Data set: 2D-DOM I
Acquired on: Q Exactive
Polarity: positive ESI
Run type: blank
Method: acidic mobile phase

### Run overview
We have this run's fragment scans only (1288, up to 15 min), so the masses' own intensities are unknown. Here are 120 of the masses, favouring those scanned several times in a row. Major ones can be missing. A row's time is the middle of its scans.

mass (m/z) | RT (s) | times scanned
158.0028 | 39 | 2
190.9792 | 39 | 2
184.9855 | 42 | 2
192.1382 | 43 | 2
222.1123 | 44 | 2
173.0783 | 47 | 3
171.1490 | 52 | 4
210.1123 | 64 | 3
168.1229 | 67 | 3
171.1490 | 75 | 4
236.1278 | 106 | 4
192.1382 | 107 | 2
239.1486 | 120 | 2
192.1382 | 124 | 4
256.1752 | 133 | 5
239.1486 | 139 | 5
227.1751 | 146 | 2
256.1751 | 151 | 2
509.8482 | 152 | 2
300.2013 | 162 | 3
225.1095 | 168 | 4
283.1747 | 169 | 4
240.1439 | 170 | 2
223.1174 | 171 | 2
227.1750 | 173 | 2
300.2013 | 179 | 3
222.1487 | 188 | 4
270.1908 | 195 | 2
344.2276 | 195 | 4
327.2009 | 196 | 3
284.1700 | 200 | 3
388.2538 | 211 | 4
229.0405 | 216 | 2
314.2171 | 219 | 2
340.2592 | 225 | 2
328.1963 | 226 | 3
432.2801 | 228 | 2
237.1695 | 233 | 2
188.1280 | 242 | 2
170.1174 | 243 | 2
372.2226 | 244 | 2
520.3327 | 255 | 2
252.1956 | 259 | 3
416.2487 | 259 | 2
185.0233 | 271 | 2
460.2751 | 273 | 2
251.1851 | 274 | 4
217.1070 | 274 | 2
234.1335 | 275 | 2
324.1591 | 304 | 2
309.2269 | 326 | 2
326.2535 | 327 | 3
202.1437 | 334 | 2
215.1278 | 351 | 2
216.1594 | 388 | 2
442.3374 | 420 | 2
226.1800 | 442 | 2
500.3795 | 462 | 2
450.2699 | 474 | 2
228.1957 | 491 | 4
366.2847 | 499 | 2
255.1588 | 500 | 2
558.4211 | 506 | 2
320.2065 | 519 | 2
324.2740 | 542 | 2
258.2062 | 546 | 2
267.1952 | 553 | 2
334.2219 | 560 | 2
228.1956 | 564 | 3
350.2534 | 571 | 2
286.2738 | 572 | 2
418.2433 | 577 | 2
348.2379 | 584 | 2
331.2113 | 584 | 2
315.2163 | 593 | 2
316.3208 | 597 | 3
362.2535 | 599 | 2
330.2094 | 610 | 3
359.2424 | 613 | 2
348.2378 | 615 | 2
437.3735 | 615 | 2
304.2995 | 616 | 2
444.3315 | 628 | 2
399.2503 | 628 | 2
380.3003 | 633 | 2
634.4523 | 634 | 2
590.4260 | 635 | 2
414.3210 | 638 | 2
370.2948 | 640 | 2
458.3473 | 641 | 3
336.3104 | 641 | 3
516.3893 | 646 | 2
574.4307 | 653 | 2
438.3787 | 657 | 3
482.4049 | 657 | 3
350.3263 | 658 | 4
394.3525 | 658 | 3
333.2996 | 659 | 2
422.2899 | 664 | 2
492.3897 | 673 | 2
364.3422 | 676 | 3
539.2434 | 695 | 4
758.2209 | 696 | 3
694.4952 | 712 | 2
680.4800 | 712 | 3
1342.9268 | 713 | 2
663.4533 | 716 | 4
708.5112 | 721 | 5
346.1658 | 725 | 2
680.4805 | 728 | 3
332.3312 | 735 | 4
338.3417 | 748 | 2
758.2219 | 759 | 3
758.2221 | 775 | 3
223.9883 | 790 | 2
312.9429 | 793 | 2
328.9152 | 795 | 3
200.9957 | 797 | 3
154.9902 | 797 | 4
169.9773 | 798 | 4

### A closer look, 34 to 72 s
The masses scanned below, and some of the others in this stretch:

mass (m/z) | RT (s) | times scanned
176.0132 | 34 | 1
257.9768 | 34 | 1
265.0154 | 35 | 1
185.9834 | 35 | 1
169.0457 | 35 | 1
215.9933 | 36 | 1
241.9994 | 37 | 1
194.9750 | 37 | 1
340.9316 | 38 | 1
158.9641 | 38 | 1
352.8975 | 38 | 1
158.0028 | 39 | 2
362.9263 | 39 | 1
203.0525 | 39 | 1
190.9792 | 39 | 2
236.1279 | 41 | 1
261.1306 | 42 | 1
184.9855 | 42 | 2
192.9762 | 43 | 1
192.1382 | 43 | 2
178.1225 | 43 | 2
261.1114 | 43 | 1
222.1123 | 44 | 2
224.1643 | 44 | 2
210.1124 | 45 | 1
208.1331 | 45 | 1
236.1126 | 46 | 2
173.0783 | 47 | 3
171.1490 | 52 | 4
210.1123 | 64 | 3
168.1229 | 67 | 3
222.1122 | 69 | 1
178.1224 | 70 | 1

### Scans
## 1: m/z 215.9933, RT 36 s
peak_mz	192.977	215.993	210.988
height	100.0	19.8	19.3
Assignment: Likely inorganic or metal-containing ion. Confidence 0.80.

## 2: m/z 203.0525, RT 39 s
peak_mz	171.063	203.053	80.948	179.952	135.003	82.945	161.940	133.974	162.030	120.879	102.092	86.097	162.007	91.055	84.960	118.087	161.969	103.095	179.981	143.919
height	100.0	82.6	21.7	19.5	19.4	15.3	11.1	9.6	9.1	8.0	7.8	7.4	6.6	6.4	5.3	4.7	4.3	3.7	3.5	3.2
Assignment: Ion formula probably C6H12NaO6+.

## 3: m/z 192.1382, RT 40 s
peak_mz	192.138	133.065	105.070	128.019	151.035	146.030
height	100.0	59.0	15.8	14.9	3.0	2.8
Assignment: Composition C12H18NO+; not identified further. Confidence 0.91.
Peak assignments: 192.138 = C12H18NO+ (precursor); 133.065 = C9H9O+ (C3H9N lost); 105.070 = C8H9+ (C4H9NO lost)

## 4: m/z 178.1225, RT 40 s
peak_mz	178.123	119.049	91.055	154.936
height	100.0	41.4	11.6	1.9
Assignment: Composition C11H16NO+; not identified further. Confidence 1.00.
Possible structures for C11H16NO [M]+ (probability): [(E)-2-(4-hydroxyphenyl)ethenyl]-trimethylazanium, C[N+](C)(C)C=Cc1ccc(O)cc1 12%; trimethyl(phenacyl)azanium, C[N+](C)(C)CC(=O)c1ccccc1 10%; trimethyl-(4-methylbenzoyl)azanium, Cc1ccc(C(=O)[N+](C)(C)C)cc1 6%; (2-formylphenyl)methyl-trimethylazanium, C[N+](C)(C)Cc1ccccc1C=O 5%; other 67%
Peak assignments: 178.123 = C11H16NO+ (precursor); 119.049 = C8H7O+ (C3H9N lost); 91.055 = C7H7+ (C4H9NO lost)

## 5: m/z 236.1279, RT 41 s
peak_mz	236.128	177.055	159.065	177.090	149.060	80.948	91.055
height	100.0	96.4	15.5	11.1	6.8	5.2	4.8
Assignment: Composition C13H18NO3+; not identified further. Confidence 1.00.
Peak assignments: 236.128 = C13H18NO3+ (precursor); 177.055 = C10H9O3+ (C3H9N lost); 149.060 = C9H9O2+ (C4H9NO lost); 91.055 = C7H7+

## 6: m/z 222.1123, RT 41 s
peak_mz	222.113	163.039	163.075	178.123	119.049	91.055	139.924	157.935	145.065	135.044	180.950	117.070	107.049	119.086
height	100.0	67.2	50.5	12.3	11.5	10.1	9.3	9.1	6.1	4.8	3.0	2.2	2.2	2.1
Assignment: Composition C12H16NO3+; not identified further. Confidence 0.98.
Peak assignments: 222.113 = C12H16NO3+ (precursor); 178.123 = C11H16NO+ (CO2 lost); 163.075 = C10H11O2+ (C2H5NO lost); 163.039 = C9H7O3+ (C3H9N lost); 145.065 = C10H9O+ (C2H7NO2 lost); 135.044 = C8H7O2+ (C4H9NO lost); 119.049 = C8H7O+; 91.055 = C7H7+

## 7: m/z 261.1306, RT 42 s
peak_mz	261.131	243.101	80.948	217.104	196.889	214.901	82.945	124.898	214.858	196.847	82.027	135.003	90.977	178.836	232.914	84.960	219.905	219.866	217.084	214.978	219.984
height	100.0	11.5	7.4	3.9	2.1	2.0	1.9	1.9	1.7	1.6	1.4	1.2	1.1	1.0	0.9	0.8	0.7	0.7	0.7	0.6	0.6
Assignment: Ion formula probably C10H22NaO6+.

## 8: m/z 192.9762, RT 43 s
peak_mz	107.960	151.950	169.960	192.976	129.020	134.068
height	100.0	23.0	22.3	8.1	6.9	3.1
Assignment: Reads as calcium adduct ion (CaC3H4N3O3Na+). Confidence 0.76.

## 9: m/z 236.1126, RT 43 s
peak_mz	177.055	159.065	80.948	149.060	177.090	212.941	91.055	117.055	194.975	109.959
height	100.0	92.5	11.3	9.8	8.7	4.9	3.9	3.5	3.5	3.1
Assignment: Composition C9H18NO6+; not identified further. This scan alone may not settle the call.

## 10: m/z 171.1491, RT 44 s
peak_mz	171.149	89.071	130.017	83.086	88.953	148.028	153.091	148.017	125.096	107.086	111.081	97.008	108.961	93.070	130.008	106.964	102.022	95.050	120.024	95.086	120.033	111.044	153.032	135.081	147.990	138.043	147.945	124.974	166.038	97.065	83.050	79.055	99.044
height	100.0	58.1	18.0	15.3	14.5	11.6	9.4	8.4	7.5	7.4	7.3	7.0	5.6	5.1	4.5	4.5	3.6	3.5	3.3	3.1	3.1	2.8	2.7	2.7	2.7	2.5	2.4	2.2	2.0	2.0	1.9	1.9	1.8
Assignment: C9H19N2O+; most likely C9H18N2O as [M+H]+. No structure assigned. Confidence 0.90.
Peak assignments: 171.149 = C9H19N2O+ (precursor); 125.096 = C8H13O+ (CH6N2 lost); 111.081 = C7H11O+ (C2H8N2 lost); 107.086 = C8H11+; 95.086 = C7H11+ (C2H8N2O lost); 93.070 = C7H9+; 89.071 = C3H9N2O+ (C6H10 lost); 83.086 = C6H11+ (C3H8N2O lost)

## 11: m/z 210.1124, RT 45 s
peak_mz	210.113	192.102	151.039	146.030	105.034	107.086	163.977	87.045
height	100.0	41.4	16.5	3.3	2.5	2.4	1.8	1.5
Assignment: Composition C11H16NO3+; not identified further. Confidence 1.00.
Peak assignments: 210.113 = C11H16NO3+ (precursor); 192.102 = C11H14NO2+ (H2O lost); 151.039 = C8H7O3+ (C3H9N lost); 107.086 = C8H11+; 105.034 = C7H5O+

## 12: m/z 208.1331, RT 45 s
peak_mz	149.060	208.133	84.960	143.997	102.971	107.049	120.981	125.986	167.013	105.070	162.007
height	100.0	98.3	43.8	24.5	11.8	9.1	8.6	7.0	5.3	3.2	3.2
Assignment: Composition C12H18NO2+; not identified further. Confidence 1.00.
Possible structures for C12H17NO2 [M]+ (probability): Phenylalanine betaine, C[N+](C)(C)C(Cc1ccccc1)C(=O)[O-] 12%; other 88%
Peak assignments: 208.133 = C12H18NO2+ (precursor); 149.060 = C9H9O2+ (C3H9N lost); 107.049 = C7H7O+

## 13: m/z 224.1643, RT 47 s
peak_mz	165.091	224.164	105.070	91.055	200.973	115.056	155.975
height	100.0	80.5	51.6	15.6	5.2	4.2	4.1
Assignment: Composition C13H22NO2+; not identified further. Confidence 1.00.
Peak assignments: 224.164 = C13H22NO2+ (precursor); 165.091 = C10H13O2+ (C3H9N lost); 105.070 = C8H9+; 91.055 = C7H7+

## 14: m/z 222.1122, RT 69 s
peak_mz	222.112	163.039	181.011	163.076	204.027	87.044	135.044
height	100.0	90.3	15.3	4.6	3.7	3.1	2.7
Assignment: Composition C12H16NO3+; not identified further. Confidence 0.99.
Peak assignments: 222.112 = C12H16NO3+ (precursor); 163.076 = C10H11O2+ (C2H5NO lost); 163.039 = C9H7O3+ (C3H9N lost)

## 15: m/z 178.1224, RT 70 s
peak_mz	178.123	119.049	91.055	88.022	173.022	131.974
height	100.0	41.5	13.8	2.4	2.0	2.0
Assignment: Composition C11H16NO+; not identified further. Confidence 1.00.
Possible structures for C11H16NO [M]+ (probability): trimethyl(phenacyl)azanium, C[N+](C)(C)CC(=O)c1ccccc1 27%; other 73%
Peak assignments: 178.123 = C11H16NO+ (precursor); 119.049 = C8H7O+ (C3H9N lost); 91.055 = C7H7+ (C4H9NO lost)

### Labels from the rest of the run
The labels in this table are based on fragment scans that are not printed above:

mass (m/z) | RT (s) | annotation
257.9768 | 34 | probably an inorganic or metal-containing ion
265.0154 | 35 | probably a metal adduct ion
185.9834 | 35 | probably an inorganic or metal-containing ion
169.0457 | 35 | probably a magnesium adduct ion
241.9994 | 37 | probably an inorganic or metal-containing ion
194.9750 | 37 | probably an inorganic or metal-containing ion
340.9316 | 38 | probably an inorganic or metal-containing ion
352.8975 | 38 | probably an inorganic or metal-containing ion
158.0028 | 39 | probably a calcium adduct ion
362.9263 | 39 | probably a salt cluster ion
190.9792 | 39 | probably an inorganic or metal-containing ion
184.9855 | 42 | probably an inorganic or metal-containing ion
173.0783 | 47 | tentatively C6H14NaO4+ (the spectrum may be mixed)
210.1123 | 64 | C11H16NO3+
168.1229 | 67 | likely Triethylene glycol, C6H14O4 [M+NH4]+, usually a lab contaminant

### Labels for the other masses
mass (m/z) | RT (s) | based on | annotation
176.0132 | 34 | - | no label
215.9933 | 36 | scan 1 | probably an inorganic or metal-containing ion
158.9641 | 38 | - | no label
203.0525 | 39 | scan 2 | tentatively C6H12NaO6+
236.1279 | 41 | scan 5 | C13H18NO3+
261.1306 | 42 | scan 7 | tentatively C10H22NaO6+
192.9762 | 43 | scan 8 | probably a calcium adduct ion
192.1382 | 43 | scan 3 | C12H18NO+
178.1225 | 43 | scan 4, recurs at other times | C11H16NO+ (perhaps background, or a peak's tail)
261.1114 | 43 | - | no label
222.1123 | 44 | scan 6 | C12H16NO3+
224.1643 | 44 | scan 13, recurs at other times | C13H22NO2+ (perhaps background, or a peak's tail)
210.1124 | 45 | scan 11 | C11H16NO3+
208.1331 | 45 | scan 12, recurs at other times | C12H18NO2+ (perhaps background, or a peak's tail)
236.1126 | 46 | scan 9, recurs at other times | probably C9H18NO6+ (perhaps background, or a peak's tail)
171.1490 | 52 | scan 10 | probably C9H18N2O [M+H]+
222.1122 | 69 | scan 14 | C12H16NO3+
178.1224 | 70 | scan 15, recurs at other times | C11H16NO+ (perhaps background, or a peak's tail)